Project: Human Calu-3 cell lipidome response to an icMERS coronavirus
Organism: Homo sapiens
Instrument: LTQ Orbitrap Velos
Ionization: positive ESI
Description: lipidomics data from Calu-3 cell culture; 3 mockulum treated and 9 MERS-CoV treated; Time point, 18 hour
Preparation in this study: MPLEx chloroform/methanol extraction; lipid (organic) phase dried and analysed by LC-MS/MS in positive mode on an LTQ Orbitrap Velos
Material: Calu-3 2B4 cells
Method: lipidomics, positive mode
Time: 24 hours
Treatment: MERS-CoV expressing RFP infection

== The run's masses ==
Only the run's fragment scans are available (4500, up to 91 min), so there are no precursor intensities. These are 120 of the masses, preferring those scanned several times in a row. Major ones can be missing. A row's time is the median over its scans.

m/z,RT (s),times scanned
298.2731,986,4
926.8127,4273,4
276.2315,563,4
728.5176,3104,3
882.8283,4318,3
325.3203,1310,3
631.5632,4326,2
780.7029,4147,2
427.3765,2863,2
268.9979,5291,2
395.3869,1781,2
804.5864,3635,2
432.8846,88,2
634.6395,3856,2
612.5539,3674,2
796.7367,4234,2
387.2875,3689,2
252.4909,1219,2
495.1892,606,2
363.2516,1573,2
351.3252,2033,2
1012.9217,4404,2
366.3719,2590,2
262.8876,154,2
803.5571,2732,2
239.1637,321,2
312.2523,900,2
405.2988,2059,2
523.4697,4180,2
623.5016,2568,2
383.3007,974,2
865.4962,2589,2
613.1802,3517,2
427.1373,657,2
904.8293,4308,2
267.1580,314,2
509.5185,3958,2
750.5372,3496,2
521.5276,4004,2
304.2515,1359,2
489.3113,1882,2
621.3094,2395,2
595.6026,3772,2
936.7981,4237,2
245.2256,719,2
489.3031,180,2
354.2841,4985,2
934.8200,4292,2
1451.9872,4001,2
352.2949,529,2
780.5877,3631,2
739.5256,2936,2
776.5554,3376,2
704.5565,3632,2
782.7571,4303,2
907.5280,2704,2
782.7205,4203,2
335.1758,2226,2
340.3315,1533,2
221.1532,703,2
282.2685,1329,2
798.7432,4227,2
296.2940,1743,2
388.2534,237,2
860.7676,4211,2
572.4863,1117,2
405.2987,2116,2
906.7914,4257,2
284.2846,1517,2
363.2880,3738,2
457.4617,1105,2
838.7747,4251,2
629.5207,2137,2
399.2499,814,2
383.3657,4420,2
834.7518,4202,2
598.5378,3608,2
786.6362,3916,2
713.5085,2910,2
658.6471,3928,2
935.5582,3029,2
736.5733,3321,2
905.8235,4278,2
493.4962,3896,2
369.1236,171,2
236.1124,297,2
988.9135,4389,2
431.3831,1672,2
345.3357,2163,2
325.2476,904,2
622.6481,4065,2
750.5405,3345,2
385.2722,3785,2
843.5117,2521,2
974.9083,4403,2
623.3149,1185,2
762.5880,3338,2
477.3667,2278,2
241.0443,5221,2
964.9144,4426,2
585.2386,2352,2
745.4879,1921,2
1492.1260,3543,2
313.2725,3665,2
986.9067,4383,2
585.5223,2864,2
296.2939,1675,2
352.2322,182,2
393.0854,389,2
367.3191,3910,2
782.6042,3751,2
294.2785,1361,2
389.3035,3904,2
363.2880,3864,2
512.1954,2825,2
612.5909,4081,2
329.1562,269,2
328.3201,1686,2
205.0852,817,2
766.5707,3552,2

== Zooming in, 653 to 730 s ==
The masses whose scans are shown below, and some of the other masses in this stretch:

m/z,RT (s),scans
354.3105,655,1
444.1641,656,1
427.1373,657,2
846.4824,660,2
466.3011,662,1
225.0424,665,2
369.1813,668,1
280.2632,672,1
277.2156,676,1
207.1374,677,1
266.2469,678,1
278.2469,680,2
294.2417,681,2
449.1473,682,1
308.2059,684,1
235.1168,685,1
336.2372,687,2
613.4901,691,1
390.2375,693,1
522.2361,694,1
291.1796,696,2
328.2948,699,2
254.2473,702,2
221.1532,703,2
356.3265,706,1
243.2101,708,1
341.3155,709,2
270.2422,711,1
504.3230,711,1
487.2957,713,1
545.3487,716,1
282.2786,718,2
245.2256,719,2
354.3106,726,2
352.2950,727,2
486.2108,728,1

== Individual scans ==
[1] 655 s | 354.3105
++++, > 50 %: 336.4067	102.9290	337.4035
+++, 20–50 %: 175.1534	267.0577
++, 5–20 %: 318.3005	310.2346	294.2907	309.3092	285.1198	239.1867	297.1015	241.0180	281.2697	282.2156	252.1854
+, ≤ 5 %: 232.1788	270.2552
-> Reads as siloxane background ion. A better scan would help confirm this. Confidence 0.93.

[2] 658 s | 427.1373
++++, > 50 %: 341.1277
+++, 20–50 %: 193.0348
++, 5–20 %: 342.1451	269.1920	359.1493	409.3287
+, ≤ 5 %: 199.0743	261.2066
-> Best ion formula, uncertain: C23H23O8+. A better scan would help confirm this. Some main peaks are unassigned, so the spectrum may be mixed.

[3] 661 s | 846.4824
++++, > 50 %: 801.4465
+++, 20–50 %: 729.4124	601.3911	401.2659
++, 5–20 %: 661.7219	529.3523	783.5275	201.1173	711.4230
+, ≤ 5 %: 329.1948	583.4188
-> Best ion formula, uncertain: C42H72NO16+. A better scan would help confirm this. Confidence 0.74.
Annotated peaks: 801.4465 C40H67NO15+• | 601.3911 C32H57O10+ | 529.3523 C32H49O6+ | 401.2659 C25H37O4+ | 329.1948 C17H29O6+

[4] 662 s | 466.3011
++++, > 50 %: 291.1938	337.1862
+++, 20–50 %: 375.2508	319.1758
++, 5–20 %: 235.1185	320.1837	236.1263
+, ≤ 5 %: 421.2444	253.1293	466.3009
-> Unassigned.

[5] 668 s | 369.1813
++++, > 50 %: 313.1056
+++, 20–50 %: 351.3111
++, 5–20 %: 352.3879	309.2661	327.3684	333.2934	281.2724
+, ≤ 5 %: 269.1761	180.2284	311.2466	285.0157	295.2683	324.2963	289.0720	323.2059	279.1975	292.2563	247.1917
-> Best ion formula, uncertain: C21H25N2O4+. A better scan would help confirm this. Some main peaks are unassigned, so the spectrum may be mixed.

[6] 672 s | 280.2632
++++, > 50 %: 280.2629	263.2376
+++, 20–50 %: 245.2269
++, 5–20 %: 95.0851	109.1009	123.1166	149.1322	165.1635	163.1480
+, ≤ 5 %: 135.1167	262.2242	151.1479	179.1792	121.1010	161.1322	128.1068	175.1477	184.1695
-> Ion formula C18H34NO+; adduct and structure open. Confidence 1.00. Class: Fatty Acyls.
Annotated peaks: 280.2629 C18H34NO+ (precursor) | 245.2269 C18H29+ | 184.1695 C11H22NO+ | 179.1792 C13H23+ | 165.1635 C12H21+ | 163.1480 C12H19+ | 151.1479 C11H19+ | 149.1322 C11H17+ | 135.1167 C10H15+ | 128.1068 C7H14NO+ | 123.1166 C9H15+ | 121.1010 C9H13+ | 109.1009 C8H13+ | 95.0851 C7H11+

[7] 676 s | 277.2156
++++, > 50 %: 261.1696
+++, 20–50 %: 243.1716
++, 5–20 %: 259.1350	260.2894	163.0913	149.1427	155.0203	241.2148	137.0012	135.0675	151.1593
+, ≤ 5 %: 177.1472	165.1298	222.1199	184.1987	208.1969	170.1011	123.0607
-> Best ion formula, uncertain: C18H29O2+. A better scan would help confirm this. Some main peaks are unassigned, so the spectrum may be mixed.

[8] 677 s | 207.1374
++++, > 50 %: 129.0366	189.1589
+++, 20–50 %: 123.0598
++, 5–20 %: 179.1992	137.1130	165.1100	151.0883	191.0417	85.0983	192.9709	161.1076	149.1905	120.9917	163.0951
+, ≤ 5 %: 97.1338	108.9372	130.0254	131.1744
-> Ion formula C13H19O2+; adduct and structure open. A better scan would help confirm this. Some main peaks are unassigned, so the spectrum may be mixed.

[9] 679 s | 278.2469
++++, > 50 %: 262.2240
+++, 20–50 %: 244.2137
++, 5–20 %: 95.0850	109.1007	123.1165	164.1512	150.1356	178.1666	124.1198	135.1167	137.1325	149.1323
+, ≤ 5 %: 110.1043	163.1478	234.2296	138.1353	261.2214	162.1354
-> Ion formula C18H32NO+; adduct and structure open. A better scan would help confirm this. Some main peaks are unassigned, so the spectrum may be mixed.

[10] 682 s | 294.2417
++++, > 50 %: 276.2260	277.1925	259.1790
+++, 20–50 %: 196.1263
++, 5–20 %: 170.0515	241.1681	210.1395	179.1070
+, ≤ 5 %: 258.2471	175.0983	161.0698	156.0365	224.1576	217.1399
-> Best ion formula, uncertain: C18H32NO2+. Some main peaks are unassigned, so the spectrum may be mixed.

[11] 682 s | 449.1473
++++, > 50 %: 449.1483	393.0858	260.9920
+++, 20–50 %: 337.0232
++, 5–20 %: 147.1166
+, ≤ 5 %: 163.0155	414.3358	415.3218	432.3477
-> Losses from the precursor: C4H8 to 393.0858. Small ions: 147.1166 C11H15+.

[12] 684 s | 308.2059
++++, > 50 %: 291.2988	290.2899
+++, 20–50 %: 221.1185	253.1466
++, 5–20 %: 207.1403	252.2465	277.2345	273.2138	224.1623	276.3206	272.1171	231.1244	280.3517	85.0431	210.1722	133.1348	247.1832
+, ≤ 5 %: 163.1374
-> Best ion formula, uncertain: C14H30NO6+. This ion alone may not settle the call. Some main peaks are unassigned, so the spectrum may be mixed.

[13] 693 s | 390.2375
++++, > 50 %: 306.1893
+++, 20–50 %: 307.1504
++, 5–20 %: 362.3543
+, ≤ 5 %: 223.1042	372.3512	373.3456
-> Ion formula C21H32N3O4+; adduct and structure open. A better scan would help confirm this. Some main peaks are unassigned, so the spectrum may be mixed.

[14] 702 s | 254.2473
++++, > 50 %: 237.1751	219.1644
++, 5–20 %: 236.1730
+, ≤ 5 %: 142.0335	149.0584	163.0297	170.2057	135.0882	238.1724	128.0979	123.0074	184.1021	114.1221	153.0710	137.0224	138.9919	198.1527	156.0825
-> Ion formula C16H32NO+; adduct and structure open. A better scan would help confirm this. Some main peaks are unassigned, so the spectrum may be mixed.

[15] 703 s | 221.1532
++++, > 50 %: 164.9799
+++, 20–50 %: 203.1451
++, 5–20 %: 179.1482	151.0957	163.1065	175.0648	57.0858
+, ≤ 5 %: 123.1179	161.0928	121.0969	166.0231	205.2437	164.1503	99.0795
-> Ion formula C14H21O2+; adduct and structure open. A better scan would help confirm this. Some main peaks are unassigned, so the spectrum may be mixed.

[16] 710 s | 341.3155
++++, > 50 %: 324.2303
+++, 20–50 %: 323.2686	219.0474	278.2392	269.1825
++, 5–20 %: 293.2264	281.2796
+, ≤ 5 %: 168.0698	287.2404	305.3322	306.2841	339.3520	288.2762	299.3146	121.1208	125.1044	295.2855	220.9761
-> Best ion formula, uncertain: C20H41N2O2+. A better scan would help confirm this. Some main peaks are unassigned, so the spectrum may be mixed.

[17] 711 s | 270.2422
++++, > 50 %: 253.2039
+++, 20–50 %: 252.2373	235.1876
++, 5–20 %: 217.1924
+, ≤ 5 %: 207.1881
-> Ion formula C16H32NO2+; adduct and structure open. A better scan would help confirm this.

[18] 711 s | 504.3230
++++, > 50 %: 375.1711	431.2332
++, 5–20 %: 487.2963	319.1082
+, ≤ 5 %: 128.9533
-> Best ion formula, uncertain: C29H47NO4P+. Confidence 0.59.
Annotated peaks: 487.2963 C29H44O4P+ | 431.2332 C25H36O4P+ | 375.1711 C21H28O4P+ | 319.1082 C17H20O4P+
Possible structures for C29H43O4P [M+NH4]+ (probability): CC(C)(C)c1cc2c(c(C(C)(C)C)c1)OP(=O)(O)Oc1c(cc(C(C)(C)C)cc1C(C)(C)C)C2, p=47% | not listed, p=53%

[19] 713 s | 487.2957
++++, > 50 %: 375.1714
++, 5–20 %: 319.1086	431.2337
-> [M+H]+ of C29H43O4P; best candidate, uncertain: CC(C)(C)c1cc2c(c(C(C)(C)C)c1)OP(=O)(O)Oc1c(cc(C(C)(C)C)cc1C(C)(C)C)C2. Confidence 0.54.
Annotated peaks: 431.2337 C25H36O4P+ | 375.1714 C21H28O4P+ | 319.1086 C17H20O4P+
Possible structures for C29H43O4P [M+H]+ (probability): CC(C)(C)c1cc2c(c(C(C)(C)C)c1)OP(=O)(O)Oc1c(cc(C(C)(C)C)cc1C(C)(C)C)C2, p=54% | CC(C)(C)c1ccc2c(C(C)(C)C)c1Cc1c(C(C)(C)C)ccc(c1C(C)(C)C)OP(=O)(O)O2, p=4% | COP1(=O)Oc2c(cc(C(C)(C)C)cc2C(C)(C)C)-c2cc(C(C)(C)C)cc(C(C)(C)C)c2O1, p=4% | CC(C)(C)c1cc2c(c(C(C)(C)C)c1)Cc1c(cc(C(C)(C)C)cc1C(C)(C)C)OP(=O)(O)O2, p=4% | not listed, p=34%

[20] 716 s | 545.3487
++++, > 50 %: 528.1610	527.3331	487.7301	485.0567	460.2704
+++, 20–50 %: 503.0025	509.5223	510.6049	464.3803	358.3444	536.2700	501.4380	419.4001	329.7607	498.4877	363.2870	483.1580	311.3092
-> Best ion formula, uncertain: C31H50N2O4P+. This ion alone may not settle the call. Some main peaks are unassigned, so the spectrum may be mixed.

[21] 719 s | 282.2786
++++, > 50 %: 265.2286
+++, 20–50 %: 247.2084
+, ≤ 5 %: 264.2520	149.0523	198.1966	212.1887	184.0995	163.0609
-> Best ion formula, uncertain: C18H36NO+. A better scan would help confirm this. Some main peaks are unassigned, so the spectrum may be mixed.

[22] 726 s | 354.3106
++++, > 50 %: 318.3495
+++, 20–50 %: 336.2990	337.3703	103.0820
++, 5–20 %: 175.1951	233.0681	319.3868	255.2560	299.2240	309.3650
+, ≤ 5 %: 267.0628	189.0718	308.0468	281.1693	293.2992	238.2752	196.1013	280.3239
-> Reads as siloxane background ion. A better scan would help confirm this. Confidence 0.93.

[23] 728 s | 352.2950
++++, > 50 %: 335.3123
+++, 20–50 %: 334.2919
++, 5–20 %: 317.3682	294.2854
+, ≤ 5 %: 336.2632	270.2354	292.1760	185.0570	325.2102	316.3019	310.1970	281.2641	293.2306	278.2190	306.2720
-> Best ion formula, uncertain: C20H38N3O2+. A better scan would help confirm this. Some main peaks are unassigned, so the spectrum may be mixed.

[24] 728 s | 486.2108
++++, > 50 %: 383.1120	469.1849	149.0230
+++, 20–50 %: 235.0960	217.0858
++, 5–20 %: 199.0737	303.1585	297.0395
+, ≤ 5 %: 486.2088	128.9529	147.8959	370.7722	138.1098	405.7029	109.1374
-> Likely formula C26H28O8 ([M+NH4]+, ion C26H32NO8+). Confidence 0.79.
Annotated peaks: 486.2088 C26H32NO8+ (precursor) | 469.1849 C26H29O8+ | 383.1120 C21H19O7+ | 303.1585 C18H23O4+ | 297.0395 C16H9O6+ | 235.0960 C13H15O4+ | 217.0858 C13H13O3+ | 149.0230 C8H5O3+
Possible structures for C26H28O8 [M+NH4]+ (probability): CC1(C)COC(=O)c2ccc(cc2)C(=O)OCC(C)(C)COC(=O)c2ccc(cc2)C(=O)OC1, p=23% | CC1(C)COC(=O)c2cccc(c2)C(=O)OCC(C)(C)COC(=O)c2cccc(c2)C(=O)OC1, p=20% | CC1(C)COC(=O)c2ccccc2C(=O)OCC(C)(C)COC(=O)c2ccccc2C(=O)OC1, p=17% | O=C1OCCCCCOC(=O)c2ccc(cc2)C(=O)OCCCCCOC(=O)c2ccc1cc2, p=4% | not listed, p=36%

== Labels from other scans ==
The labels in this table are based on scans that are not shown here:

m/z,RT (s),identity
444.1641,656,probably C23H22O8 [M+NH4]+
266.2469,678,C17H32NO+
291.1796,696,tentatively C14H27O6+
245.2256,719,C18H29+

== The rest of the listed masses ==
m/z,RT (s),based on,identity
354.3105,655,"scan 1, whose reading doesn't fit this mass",no label
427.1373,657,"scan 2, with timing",probably [M+H]+ of the molecule that gives 444.1641 (C23H22O8)
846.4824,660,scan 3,tentatively C42H72NO16+
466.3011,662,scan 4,no label
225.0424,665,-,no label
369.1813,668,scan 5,tentatively C21H25N2O4+ (the spectrum may be mixed)
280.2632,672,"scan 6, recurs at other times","C18H34NO+ (perhaps background, or a peak's tail)"
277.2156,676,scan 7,tentatively C18H29O2+ (the spectrum may be mixed)
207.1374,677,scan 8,probably C13H19O2+ (the spectrum may be mixed)
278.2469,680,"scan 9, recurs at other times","probably C18H32NO+ (the spectrum may be mixed) (perhaps background, or a peak's tail)"
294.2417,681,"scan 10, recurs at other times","tentatively C18H32NO2+ (the spectrum may be mixed) (perhaps background, or a peak's tail)"
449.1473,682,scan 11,no label
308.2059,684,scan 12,tentatively C14H30NO6+ (the spectrum may be mixed)
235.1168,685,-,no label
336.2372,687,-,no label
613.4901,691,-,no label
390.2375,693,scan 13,probably C21H32N3O4+ (the spectrum may be mixed)
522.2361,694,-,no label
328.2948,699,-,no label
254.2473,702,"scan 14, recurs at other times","probably C16H32NO+ (the spectrum may be mixed) (perhaps background, or a peak's tail)"
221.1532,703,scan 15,probably C14H21O2+ (the spectrum may be mixed)
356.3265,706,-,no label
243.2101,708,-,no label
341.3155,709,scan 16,tentatively C20H41N2O2+ (the spectrum may be mixed)
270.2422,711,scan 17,probably C16H32NO2+
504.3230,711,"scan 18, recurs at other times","tentatively C29H47NO4P+ (perhaps background, or a peak's tail)"
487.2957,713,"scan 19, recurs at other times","tentatively CC(C)(C)c1cc2c(c(C(C)(C)C)c1)OP(=O)(O)Oc1c(cc(C(C)(C)C)cc1C(C)(C)C)C2, C29H43O4P [M+H]+, usually a lab contaminant (perhaps background, or a peak's tail)"
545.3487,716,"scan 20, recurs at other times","tentatively C31H50N2O4P+ (the spectrum may be mixed) (perhaps background, or a peak's tail)"
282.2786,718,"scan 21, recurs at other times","tentatively C18H36NO+ (the spectrum may be mixed) (perhaps background, or a peak's tail)"
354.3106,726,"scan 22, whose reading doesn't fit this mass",no label
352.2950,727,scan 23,tentatively C20H38N3O2+ (the spectrum may be mixed)
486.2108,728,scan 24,probably C26H28O8 [M+NH4]+

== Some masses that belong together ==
- At 656 s, 2 masses probably come from one molecule, C23H22O8: 444.1641 [M+NH4]+ and 427.1373 [M+H]+.